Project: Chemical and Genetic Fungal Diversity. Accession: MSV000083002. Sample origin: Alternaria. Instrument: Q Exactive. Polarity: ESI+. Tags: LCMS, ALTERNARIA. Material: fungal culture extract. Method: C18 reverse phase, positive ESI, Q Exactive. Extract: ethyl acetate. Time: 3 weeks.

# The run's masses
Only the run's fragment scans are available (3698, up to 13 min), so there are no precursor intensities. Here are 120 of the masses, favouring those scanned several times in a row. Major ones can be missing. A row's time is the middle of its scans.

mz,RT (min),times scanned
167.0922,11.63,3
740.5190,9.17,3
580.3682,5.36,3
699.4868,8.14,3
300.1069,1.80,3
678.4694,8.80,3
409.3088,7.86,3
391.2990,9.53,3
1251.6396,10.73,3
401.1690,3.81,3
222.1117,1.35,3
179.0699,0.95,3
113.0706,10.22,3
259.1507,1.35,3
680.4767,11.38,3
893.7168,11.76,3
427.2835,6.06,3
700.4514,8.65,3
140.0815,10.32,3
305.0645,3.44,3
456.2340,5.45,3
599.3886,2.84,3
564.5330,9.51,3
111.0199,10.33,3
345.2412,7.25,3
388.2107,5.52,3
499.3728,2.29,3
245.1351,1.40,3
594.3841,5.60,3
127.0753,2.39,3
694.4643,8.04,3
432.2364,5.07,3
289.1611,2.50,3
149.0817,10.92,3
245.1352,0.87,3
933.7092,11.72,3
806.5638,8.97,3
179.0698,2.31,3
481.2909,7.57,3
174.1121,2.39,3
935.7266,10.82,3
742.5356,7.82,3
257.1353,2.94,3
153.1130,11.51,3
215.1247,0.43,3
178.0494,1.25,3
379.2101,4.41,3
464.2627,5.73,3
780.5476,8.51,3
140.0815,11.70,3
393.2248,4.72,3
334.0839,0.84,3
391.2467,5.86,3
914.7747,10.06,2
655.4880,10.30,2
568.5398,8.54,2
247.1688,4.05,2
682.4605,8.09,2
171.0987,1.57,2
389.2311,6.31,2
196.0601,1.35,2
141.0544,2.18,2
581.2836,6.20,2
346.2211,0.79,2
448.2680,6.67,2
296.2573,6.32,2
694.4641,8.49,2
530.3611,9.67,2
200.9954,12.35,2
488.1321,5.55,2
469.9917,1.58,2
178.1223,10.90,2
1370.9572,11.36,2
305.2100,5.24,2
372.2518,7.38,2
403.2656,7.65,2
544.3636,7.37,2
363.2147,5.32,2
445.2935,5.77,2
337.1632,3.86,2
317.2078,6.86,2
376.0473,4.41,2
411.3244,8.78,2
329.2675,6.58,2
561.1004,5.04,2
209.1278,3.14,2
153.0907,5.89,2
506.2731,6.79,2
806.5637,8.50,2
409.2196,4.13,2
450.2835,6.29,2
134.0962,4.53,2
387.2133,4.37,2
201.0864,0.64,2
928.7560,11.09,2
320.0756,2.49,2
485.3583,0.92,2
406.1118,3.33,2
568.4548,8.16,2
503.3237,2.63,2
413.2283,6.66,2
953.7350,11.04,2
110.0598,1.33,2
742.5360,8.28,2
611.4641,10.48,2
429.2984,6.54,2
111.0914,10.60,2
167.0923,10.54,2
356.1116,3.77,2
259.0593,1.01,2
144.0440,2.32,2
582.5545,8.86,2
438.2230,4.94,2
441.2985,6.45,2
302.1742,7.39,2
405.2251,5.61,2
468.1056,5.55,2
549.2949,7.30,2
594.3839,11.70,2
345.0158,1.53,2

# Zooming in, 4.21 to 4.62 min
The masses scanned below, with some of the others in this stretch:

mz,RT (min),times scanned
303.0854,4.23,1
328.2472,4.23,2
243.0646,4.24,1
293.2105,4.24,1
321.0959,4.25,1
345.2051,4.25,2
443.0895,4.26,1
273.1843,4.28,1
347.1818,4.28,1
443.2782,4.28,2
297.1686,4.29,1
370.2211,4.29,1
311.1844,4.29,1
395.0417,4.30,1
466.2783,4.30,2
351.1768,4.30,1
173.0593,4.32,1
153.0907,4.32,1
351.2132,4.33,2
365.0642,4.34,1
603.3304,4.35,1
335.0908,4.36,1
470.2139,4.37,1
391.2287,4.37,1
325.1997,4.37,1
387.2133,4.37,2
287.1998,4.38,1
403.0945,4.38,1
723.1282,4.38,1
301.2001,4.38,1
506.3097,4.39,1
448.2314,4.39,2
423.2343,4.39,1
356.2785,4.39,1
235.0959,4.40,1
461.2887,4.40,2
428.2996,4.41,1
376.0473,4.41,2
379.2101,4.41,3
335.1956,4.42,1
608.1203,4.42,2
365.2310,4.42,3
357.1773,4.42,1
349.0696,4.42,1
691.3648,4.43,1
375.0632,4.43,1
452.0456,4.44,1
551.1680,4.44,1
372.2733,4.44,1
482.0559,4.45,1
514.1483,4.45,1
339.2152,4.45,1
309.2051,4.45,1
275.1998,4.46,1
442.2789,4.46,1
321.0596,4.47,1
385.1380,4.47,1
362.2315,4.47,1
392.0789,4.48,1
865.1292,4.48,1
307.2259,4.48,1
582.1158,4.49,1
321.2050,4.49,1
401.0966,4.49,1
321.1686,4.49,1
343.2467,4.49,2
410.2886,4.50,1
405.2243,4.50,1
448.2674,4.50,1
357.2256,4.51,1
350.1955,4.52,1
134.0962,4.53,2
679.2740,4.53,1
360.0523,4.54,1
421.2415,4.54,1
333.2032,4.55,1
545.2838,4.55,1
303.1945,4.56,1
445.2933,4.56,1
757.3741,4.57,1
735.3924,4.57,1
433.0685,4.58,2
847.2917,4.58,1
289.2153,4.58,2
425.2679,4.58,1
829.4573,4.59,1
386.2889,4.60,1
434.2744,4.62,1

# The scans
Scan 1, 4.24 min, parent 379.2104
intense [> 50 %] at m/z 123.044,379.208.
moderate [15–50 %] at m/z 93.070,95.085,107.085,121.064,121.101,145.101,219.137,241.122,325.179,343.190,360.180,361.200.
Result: Likely formula C21H30O6 ([M+H]+, ion C21H31O6+). (p = 0.87).
Peaks:
379.208: C21H31O6+ (precursor)
361.200: C21H29O5+
343.190: C21H27O4+
325.179: C21H25O3+
219.137: C14H19O2+
145.101: C11H13+
123.044: C7H7O2+
121.064: C8H9O+
107.085: C8H11+
95.085: C7H11+
93.070: C7H9+

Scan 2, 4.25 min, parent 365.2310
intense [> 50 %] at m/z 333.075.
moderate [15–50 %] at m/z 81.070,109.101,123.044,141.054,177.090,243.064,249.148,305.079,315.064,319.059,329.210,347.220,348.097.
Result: Likely formula C21H32O5 ([M+H]+, ion C21H33O5+). (p = 0.83).
Peaks:
347.220: C21H31O4+
329.210: C21H29O3+
249.148: C15H21O3+
177.090: C11H13O2+
141.054: C7H9O3+
123.044: C7H7O2+
109.101: C8H13+
81.070: C6H9+

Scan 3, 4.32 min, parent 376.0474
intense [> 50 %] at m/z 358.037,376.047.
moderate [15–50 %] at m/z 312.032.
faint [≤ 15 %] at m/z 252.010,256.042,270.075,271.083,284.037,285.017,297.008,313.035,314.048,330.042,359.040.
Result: Likely formula C17H13NO7S ([M+H]+, ion C17H14NO7S+). (p = 0.81).
Peaks:
376.047: C17H14NO7S+ (precursor)
358.037: C17H12NO6S+
312.032: C16H10NO4S+
284.037: C15H10NO3S+
270.075: C15H12NO4+
256.042: C14H10NO2S+

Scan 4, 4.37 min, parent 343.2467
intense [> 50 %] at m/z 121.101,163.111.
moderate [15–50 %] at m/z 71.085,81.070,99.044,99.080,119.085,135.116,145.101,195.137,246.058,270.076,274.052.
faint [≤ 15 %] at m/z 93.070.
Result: Likely formula C19H34O5 ([M+H]+, ion C19H35O5+). (p = 0.92).
Peaks:
195.137: C12H19O2+
163.111: C11H15O+
145.101: C11H13+
135.116: C10H15+
119.085: C9H11+
99.080: C6H11O+
99.044: C5H7O2+
93.070: C7H9+
81.070: C6H9+
71.085: C5H11+

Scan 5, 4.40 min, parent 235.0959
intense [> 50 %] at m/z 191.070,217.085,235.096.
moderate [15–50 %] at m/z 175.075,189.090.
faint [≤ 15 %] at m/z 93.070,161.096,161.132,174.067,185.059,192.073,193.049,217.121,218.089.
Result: Likely formula C13H14O4 ([M+H]+, ion C13H15O4+). (p = 0.82).
Peaks:
235.096: C13H15O4+ (precursor)
217.085: C13H13O3+
193.049: C10H9O4+
191.070: C11H11O3+
189.090: C12H13O2+
185.059: C12H9O2+
175.075: C11H11O2+
174.067: C11H10O2+•
161.096: C11H13O+
93.070: C7H9+

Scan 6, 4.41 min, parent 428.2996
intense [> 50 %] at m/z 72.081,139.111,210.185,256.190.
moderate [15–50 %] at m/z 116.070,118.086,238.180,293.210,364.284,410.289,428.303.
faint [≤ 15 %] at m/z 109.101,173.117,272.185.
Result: Likely formula C23H41NO6 ([M+H]+, ion C23H42NO6+). (p = 0.91). Likely class: Carboxylic acids and derivatives.
Peaks:
428.303: C23H42NO6+ (precursor)
410.289: C23H40NO5+
364.284: C22H38NO3+
293.210: C18H29O3+
272.185: C14H26NO4+
256.190: C14H26NO3+
238.180: C14H24NO2+
210.185: C13H24NO+
173.117: C9H17O3+
139.111: C9H15O+
118.086: C5H12NO2+
116.070: C5H10NO2+
109.101: C8H13+
72.081: C4H10N+

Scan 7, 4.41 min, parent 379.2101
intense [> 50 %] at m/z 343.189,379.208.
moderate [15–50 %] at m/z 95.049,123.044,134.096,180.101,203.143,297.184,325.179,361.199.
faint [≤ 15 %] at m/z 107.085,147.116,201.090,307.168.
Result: Likely formula C21H30O6 ([M+H]+, ion C21H31O6+). (p = 0.93).
Peaks:
379.208: C21H31O6+ (precursor)
361.199: C21H29O5+
343.189: C21H27O4+
325.179: C21H25O3+
307.168: C21H23O2+
297.184: C20H25O2+
203.143: C14H19O+
201.090: C13H13O2+
147.116: C11H15+
123.044: C7H7O2+
107.085: C8H11+
95.049: C6H7O+

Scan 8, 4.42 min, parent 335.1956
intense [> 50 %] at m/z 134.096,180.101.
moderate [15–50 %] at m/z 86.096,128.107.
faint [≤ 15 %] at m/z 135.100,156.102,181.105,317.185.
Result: Likely formula C18H26N2O4 ([M+H]+, ion C18H27N2O4+). (p = 1.00). Likely class: Carboxylic acids and derivatives.
Candidates for C18H26N2O4 [M+H]+, with the chance of each:
Simplicilliumtide H, CCC(C)C(NC(C)=O)C(=O)N(C)C(Cc1ccccc1)C(=O)O 0.24
CC(=O)NC(CC(C)C)C(=O)N(C)C(Cc1ccccc1)C(=O)O (in silico) 0.06
something else 0.70
Peaks:
180.101: C10H14NO2+
134.096: C9H12N+
128.107: C7H14NO+
86.096: C5H12N+

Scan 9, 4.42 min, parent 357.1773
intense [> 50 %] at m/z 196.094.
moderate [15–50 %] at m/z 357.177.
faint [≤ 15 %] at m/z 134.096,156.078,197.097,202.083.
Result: Appears at about the same time as scan 8, and the two masses fit one molecule, C18H26N2O4, as [M+H]+ there and [M+Na]+ here. That would make the ion C18H26N2NaO4+.
Candidates for C18H26N2O4 [M+Na]+, with the chance of each:
Simplicilliumtide H, CCC(C)C(NC(C)=O)C(=O)N(C)C(Cc1ccccc1)C(=O)O 0.28
CC(=O)NC(CC(C)C)C(=O)N(C)C(Cc1ccccc1)C(=O)O (in silico) 0.10
CC(NC(=O)C(C)(C)C)C(=O)N(C)C(Cc1ccccc1)C(=O)O 0.06
something else 0.56
Peaks:
357.177: C18H26N2NaO4+ (precursor)
202.083: C10H13NNaO2+
196.094: C8H15NNaO3+

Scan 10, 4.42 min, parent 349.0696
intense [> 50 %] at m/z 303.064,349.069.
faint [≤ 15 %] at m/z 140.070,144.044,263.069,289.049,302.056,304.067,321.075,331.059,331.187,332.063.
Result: Likely formula C20H12O6 ([M+H]+, ion C20H13O6+). (p = 0.86).
Candidates for C20H12O6 [M+H]+, with the chance of each:
O=c1ccc2c3c4c(c(O)cc3c3ccc(O)c1c3-2)C(O)C1OC1C=4O 0.18
Daldinone B, O=C1C(O)c2c(O)cc3c(c2C2OC12)-c1ccc(O)c2c(O)ccc-3c12 0.04
Altertoxin III, O=C1c2c(O)ccc3c2C(c2ccc(O)c4c2C3C2OC2C4=O)C2OC12 0.04
O=C1c2c(O)ccc3c2C(C2OC12)C1c2c-3ccc(O)c2C(=O)C2OC21 (in silico) 0.04
something else 0.70
Peaks:
349.069: C20H13O6+ (precursor)
331.059: C20H11O5+
321.075: C19H13O5+
303.064: C19H11O4+

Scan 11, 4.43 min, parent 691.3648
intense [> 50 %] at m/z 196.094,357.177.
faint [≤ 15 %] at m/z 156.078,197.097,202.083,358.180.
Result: Comes out with scan 8, and the two masses fit one molecule, C18H26N2O4, as [M+H]+ there and [2M+Na]+ here. The ion is then C36H52N4NaO8+.
Peaks:
357.177: C18H26N2NaO4+
202.083: C10H13NNaO2+
196.094: C8H15NNaO3+

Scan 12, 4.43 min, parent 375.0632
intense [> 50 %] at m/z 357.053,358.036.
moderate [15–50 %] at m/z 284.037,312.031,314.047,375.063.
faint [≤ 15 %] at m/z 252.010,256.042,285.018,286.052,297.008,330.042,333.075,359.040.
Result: Likely formula C17H14N2O6S ([M+H]+, ion C17H15N2O6S+). (p = 0.98).
Peaks:
375.063: C17H15N2O6S+ (precursor)
358.036: C17H12NO6S+
357.053: C17H13N2O5S+
330.042: C16H12NO5S+
314.047: C16H12NO4S+
312.031: C16H10NO4S+
286.052: C15H12NO3S+
284.037: C15H10NO3S+
256.042: C14H10NO2S+

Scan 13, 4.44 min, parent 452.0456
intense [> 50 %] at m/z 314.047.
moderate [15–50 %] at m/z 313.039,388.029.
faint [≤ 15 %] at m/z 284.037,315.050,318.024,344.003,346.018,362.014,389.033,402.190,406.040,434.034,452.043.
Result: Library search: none. Ranked ion formulas (unconfirmed): C13H19NNaO13S+ 0.35. Losses from the precursor: CH2O2 to 406.040, CH2O2 + H2O to 388.029.

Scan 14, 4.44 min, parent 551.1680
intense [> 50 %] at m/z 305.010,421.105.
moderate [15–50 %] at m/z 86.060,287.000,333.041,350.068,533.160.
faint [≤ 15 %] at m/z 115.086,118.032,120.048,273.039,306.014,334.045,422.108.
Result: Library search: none. Ranked ion formulas (unconfirmed): C25H31N2O10S+ 0.33. Fragments with one fitting formula: 115.086 C5H11N2O+, 86.060 C4H8NO+.

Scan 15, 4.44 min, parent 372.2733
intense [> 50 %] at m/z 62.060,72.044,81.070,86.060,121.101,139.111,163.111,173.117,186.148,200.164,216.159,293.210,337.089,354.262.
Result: A weak lead: NAE 18:2;O3, C20H37NO5, [M+H]+. (p = 0.69).
Peaks:
354.262: C20H36NO4+
293.210: C18H29O3+
216.159: C11H22NO3+
200.164: C11H22NO2+
186.148: C10H20NO2+
173.117: C9H17O3+
163.111: C11H15O+
139.111: C9H15O+
86.060: C4H8NO+
81.070: C6H9+
72.044: C3H6NO+
62.060: C2H8NO+

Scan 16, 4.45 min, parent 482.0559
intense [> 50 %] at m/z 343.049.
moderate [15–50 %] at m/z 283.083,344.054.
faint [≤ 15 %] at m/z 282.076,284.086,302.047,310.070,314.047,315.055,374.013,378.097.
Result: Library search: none. Ranked ion formulas (unconfirmed): C14H21NNaO14S+ 0.13.

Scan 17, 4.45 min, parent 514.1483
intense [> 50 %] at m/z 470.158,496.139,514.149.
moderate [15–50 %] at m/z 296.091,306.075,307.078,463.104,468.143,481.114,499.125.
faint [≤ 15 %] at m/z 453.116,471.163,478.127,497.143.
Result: Best ion formula, uncertain: C29H24NO8+. (p = 0.82).
Candidates for C29H23NO8 [M+H]+, with the chance of each:
COc1cc(C)c(-c2c3c4cc(OC)c(O)cc4ccc3n3c(=O)oc4cc(O)c(OC)cc4c23)cc1O 0.06
Lamellarin alpha, COc1ccc(-c2c3c4cc(OC)c(O)cc4oc(=O)c3n3ccc4cc(OC)c(OC)cc4c23)cc1O 0.04
something else 0.90
Peaks:
514.149: C29H24NO8+ (precursor)
499.125: C28H21NO8+•
496.139: C29H22NO7+
481.114: C28H19NO7+•
478.127: C29H20NO6+
470.158: C28H24NO6+
468.143: C28H22NO6+
463.104: C28H17NO6+•
306.075: C18H12NO4+
296.091: C17H14NO4+

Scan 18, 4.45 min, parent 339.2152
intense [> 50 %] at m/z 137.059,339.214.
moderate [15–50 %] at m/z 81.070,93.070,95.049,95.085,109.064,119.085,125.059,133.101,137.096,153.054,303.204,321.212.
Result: Likely formula C19H30O5 ([M+H]+, ion C19H31O5+). (p = 0.76).
Peaks:
339.214: C19H31O5+ (precursor)
153.054: C8H9O3+
137.096: C9H13O+
137.059: C8H9O2+
133.101: C10H13+
125.059: C7H9O2+
119.085: C9H11+
109.064: C7H9O+
95.085: C7H11+
95.049: C6H7O+
93.070: C7H9+
81.070: C6H9+

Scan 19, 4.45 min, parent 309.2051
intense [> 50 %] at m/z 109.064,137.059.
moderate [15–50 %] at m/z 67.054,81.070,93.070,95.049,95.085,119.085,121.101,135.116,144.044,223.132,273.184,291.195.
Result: The ion is C18H29O4+. (p = 0.99).
Peaks:
291.195: C18H27O3+
273.184: C18H25O2+
223.132: C13H19O3+
137.059: C8H9O2+
135.116: C10H15+
119.085: C9H11+
109.064: C7H9O+
95.085: C7H11+
95.049: C6H7O+
93.070: C7H9+
81.070: C6H9+
67.054: C5H7+

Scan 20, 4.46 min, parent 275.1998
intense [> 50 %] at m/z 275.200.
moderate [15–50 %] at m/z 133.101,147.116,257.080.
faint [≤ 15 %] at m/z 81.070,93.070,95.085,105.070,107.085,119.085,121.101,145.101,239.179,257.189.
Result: The ion is C18H27O2+. (p = 1.00).
Peaks:
275.200: C18H27O2+ (precursor)
257.189: C18H25O+
239.179: C18H23+
147.116: C11H15+
145.101: C11H13+
133.101: C10H13+
119.085: C9H11+
107.085: C8H11+
105.070: C8H9+
95.085: C7H11+
93.070: C7H9+
81.070: C6H9+

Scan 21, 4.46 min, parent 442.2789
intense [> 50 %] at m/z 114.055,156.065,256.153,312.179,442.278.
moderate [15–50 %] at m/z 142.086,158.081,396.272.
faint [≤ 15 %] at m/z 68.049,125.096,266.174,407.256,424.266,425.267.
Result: Best ion formula, uncertain: C23H40NO7+. (p = 0.78).
Peaks:
442.278: C23H40NO7+ (precursor)
396.272: C22H38NO5+
312.179: C16H26NO5+
266.174: C15H24NO3+
256.153: C13H22NO4+
158.081: C7H12NO3+
156.065: C7H10NO3+
142.086: C7H12NO2+
125.096: C8H13O+
114.055: C5H8NO2+
68.049: C4H6N+

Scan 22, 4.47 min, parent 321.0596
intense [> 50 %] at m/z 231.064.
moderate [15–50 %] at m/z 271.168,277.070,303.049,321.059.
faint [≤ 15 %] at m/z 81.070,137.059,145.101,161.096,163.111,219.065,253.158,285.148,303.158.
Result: Likely formula C15H12O8 ([M+H]+, ion C15H13O8+). (p = 0.89).
Candidates for C15H12O8 [M+H]+, with the chance of each:
alternarian acid, COc1cc(O)c(C(=O)O)c(-c2c(C)cc(C(=O)O)oc2=O)c1 0.09
Alternatain B, COc1cc(O)c(C(=O)O)c(-c2cc(=O)oc(C(=O)O)c2C)c1 0.05
something else 0.86
Peaks:
321.059: C15H13O8+ (precursor)
303.049: C15H11O7+
277.070: C14H13O6+
231.064: C13H11O4+
219.065: C12H11O4+
137.059: C8H9O2+

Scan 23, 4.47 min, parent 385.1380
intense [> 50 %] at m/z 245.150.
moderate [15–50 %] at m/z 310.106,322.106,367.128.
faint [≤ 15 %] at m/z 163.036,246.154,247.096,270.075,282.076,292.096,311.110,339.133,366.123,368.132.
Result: Best ion formula, uncertain: C20H21N2O6+.

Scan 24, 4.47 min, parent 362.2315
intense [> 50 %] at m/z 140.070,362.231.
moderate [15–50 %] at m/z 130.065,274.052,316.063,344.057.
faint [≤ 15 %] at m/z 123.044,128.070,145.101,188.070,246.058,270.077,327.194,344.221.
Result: The ion is C21H32NO4+. (p = 0.97).
Peaks:
362.231: C21H32NO4+ (precursor)
344.221: C21H30NO3+
327.194: C21H27O3+
188.070: C11H10NO2+
145.101: C11H13+
140.070: C7H10NO2+
130.065: C9H8N+
128.070: C6H10NO2+
123.044: C7H7O2+

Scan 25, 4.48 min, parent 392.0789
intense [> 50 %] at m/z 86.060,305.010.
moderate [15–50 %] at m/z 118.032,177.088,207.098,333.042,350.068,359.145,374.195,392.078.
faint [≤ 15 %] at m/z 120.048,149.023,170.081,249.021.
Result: Likely formula C18H17NO7S ([M+H]+, ion C18H18NO7S+). (p = 0.76).
Peaks:
392.078: C18H18NO7S+ (precursor)
350.068: C16H16NO6S+
333.042: C16H13O6S+
305.010: C14H9O6S+
249.021: C12H9O4S+
170.081: C8H12NO3+
149.023: C8H5O3+
120.048: C4H10NOS+
118.032: C4H8NOS+
86.060: C4H8NO+

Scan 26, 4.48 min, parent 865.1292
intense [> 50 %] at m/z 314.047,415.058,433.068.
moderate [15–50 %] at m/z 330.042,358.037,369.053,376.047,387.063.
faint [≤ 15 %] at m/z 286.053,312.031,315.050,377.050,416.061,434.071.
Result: Best ion formula, uncertain: C38H33N4O16S2+. (p = 0.83) Likely class: Carboxylic acids and derivatives.

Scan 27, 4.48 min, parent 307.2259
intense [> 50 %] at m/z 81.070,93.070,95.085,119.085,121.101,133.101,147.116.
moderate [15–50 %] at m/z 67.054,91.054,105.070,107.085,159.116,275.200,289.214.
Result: The ion is C19H31O3+. (p = 1.00).
Peaks:
275.200: C18H27O2+
159.116: C12H15+
147.116: C11H15+
133.101: C10H13+
119.085: C9H11+
107.085: C8H11+
105.070: C8H9+
95.085: C7H11+
93.070: C7H9+
91.054: C7H7+
81.070: C6H9+
67.054: C5H7+

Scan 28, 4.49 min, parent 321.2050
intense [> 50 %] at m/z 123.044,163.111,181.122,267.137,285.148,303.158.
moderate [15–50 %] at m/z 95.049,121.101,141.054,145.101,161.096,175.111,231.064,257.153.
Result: The ion is C19H29O4+. (p = 0.90).
Peaks:
257.153: C17H21O2+
181.122: C11H17O2+
175.111: C12H15O+
163.111: C11H15O+
161.096: C11H13O+
145.101: C11H13+
141.054: C7H9O3+
123.044: C7H7O2+
95.049: C6H7O+

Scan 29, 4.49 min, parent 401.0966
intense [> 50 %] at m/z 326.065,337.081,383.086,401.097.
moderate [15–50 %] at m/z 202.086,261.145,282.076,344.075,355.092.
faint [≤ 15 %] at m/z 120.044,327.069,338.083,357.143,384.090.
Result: Likely formula C19H16N2O8 ([M+H]+, ion C19H17N2O8+). (p = 0.72).
Peaks:
401.097: C19H17N2O8+ (precursor)
383.086: C19H15N2O7+
355.092: C18H15N2O6+
344.075: C17H14NO7+
337.081: C18H13N2O5+
326.065: C17H12NO6+
282.076: C16H12NO4+
202.086: C12H12NO2+
120.044: C7H6NO+

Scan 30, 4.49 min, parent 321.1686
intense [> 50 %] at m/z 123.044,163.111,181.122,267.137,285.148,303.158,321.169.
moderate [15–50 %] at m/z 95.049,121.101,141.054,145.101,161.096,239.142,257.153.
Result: The ion is C18H25O5+. (p = 1.00).
Peaks:
321.169: C18H25O5+ (precursor)
303.158: C18H23O4+
285.148: C18H21O3+
267.137: C18H19O2+
257.153: C17H21O2+
239.142: C17H19O+
181.122: C11H17O2+
163.111: C11H15O+
161.096: C11H13O+
145.101: C11H13+
141.054: C7H9O3+
123.044: C7H7O2+
95.049: C6H7O+

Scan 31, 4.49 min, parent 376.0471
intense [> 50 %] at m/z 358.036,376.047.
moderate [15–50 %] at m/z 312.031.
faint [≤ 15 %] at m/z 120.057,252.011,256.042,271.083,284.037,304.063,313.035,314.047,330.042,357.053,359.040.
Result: Likely formula C17H13NO7S ([M+H]+, ion C17H14NO7S+). (p = 0.79).
Peaks:
376.047: C17H14NO7S+ (precursor)
358.036: C17H12NO6S+
330.042: C16H12NO5S+
314.047: C16H12NO4S+
312.031: C16H10NO4S+
284.037: C15H10NO3S+
271.083: C15H13NO4+•
256.042: C14H10NO2S+

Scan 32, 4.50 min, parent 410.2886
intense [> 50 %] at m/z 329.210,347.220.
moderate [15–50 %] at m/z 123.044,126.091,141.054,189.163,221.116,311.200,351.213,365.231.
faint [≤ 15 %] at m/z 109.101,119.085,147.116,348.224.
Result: Likely formula C23H36O5 ([M+NH4]+, ion C23H40NO5+). (p = 0.95). Likely class: Prenol lipids.
Peaks:
365.231: C21H33O5+
347.220: C21H31O4+
329.210: C21H29O3+
311.200: C21H27O2+
221.116: C13H17O3+
189.163: C14H21+
147.116: C11H15+
141.054: C7H9O3+
123.044: C7H7O2+
119.085: C9H11+
109.101: C8H13+

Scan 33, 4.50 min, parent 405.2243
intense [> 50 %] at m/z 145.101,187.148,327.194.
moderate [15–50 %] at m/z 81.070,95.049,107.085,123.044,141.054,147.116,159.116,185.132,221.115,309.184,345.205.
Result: Likely formula C23H32O6 ([M+H]+, ion C23H33O6+). (p = 0.88).
Peaks:
345.205: C21H29O4+
327.194: C21H27O3+
309.184: C21H25O2+
187.148: C14H19+
185.132: C14H17+
159.116: C12H15+
147.116: C11H15+
145.101: C11H13+
141.054: C7H9O3+
123.044: C7H7O2+
107.085: C8H11+
95.049: C6H7O+
81.070: C6H9+

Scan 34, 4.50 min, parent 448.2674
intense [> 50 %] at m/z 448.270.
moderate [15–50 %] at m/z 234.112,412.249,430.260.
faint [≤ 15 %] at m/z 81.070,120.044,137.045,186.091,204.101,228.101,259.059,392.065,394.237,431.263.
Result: Best ion formula, uncertain: C25H38NO6+. (p = 0.87).
Candidates for C25H37NO6 [M+H]+, with the chance of each:
CC12CCC3C(CCC4(O)CC(O)CCC34C=NCCO)C1(O)CCC2C1=CC(=O)OC1 0.14
something else 0.86
Peaks:
448.270: C25H38NO6+ (precursor)
412.249: C25H34NO4+
394.237: C25H32NO3+
234.112: C13H16NO3+
228.101: C14H14NO2+
204.101: C12H14NO2+
186.091: C12H12NO+
120.044: C7H6NO+
81.070: C6H9+

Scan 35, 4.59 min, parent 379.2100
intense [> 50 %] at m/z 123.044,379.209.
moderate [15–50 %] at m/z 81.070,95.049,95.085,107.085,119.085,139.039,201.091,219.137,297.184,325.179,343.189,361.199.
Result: The ion is C21H31O6+. (p = 1.00).
Peaks:
379.209: C21H31O6+ (precursor)
361.199: C21H29O5+
343.189: C21H27O4+
325.179: C21H25O3+
297.184: C20H25O2+
219.137: C14H19O2+
201.091: C13H13O2+
139.039: C7H7O3+
123.044: C7H7O2+
119.085: C9H11+
107.085: C8H11+
95.085: C7H11+
95.049: C6H7O+
81.070: C6H9+

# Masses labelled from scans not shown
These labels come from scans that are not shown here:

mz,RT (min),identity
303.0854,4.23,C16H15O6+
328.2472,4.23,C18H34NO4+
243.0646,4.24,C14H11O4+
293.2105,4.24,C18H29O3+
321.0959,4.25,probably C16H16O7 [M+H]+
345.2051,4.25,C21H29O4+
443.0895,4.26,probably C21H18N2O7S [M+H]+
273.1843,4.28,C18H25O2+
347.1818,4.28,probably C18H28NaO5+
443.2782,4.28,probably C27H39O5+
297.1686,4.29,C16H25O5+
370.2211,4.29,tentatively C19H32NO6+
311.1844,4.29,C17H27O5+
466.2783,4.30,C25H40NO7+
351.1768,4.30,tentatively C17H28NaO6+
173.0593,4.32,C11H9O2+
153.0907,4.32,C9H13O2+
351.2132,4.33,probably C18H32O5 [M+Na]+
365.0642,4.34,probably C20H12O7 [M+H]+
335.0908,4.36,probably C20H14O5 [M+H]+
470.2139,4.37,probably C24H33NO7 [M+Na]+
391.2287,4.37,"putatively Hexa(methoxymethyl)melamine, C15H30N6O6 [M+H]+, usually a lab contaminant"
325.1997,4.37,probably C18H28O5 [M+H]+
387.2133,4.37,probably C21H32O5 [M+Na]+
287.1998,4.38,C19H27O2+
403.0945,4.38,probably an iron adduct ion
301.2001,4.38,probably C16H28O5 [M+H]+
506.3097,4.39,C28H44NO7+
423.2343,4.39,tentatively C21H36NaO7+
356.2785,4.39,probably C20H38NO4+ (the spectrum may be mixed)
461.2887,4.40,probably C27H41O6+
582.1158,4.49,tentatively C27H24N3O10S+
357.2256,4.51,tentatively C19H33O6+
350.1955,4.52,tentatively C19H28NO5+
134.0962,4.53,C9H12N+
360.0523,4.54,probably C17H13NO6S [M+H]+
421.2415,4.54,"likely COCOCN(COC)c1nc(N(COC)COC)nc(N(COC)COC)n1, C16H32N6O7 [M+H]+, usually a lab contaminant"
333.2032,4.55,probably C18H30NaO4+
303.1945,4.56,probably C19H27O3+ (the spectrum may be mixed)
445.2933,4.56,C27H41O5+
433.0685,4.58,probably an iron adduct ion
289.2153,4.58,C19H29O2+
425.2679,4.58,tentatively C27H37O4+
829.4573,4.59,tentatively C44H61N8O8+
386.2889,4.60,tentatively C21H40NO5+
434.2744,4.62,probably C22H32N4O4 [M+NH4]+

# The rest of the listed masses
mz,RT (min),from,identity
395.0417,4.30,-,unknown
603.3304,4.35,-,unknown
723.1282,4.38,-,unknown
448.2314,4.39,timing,probably [M+H]+ of the molecule that gives 470.2139 (C24H33NO7)
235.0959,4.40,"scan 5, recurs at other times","probably C13H14O4 [M+H]+ (perhaps background, or a peak's tail)"
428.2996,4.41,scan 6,probably C23H41NO6 [M+H]+
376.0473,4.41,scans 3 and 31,probably C17H13NO7S [M+H]+
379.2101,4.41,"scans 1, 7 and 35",probably C21H30O6 [M+H]+
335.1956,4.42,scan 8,probably C18H26N2O4 [M+H]+
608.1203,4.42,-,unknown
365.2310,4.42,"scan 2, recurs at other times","probably C21H32O5 [M+H]+ (perhaps background, or a peak's tail)"
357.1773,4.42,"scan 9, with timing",probably [M+Na]+ of the molecule that gives 335.1956 (C18H26N2O4)
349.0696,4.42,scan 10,probably C20H12O6 [M+H]+
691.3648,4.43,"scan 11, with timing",probably [2M+Na]+ of the molecule that gives 335.1956 (C18H26N2O4)
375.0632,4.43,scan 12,probably C17H14N2O6S [M+H]+
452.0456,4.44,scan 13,unknown
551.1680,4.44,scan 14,unknown
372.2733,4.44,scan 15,"tentatively NAE 18:2;O3, C20H37NO5 [M+H]+"
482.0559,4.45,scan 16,unknown
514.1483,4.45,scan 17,tentatively C29H24NO8+
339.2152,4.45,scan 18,probably C19H30O5 [M+H]+
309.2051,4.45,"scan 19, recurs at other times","C18H29O4+ (perhaps background, or a peak's tail)"
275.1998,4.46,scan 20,C18H27O2+
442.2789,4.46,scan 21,tentatively C23H40NO7+
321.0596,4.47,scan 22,probably C15H12O8 [M+H]+
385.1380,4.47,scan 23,tentatively C20H21N2O6+
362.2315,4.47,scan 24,C21H32NO4+
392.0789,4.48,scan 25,probably C18H17NO7S [M+H]+
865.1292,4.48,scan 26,tentatively C38H33N4O16S2+
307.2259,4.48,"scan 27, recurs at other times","C19H31O3+ (perhaps background, or a peak's tail)"
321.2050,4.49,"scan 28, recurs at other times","C19H29O4+ (perhaps background, or a peak's tail)"
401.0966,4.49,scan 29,probably C19H16N2O8 [M+H]+
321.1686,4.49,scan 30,C18H25O5+
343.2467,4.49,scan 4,probably C19H34O5 [M+H]+
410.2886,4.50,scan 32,probably C23H36O5 [M+NH4]+
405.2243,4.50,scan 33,probably C23H32O6 [M+H]+
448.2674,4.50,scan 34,tentatively C25H38NO6+
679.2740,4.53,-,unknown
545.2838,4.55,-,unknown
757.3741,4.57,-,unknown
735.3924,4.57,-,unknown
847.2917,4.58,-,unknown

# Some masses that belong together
- At 4.37 min, 2 masses probably come from one molecule, C24H33NO7: 470.2139 [M+Na]+ and 448.2314 [M+H]+.
- At 4.42 min, 3 masses probably come from one molecule, C18H26N2O4: 335.1956 [M+H]+, 357.1773 [M+Na]+ and 691.3648 [2M+Na]+.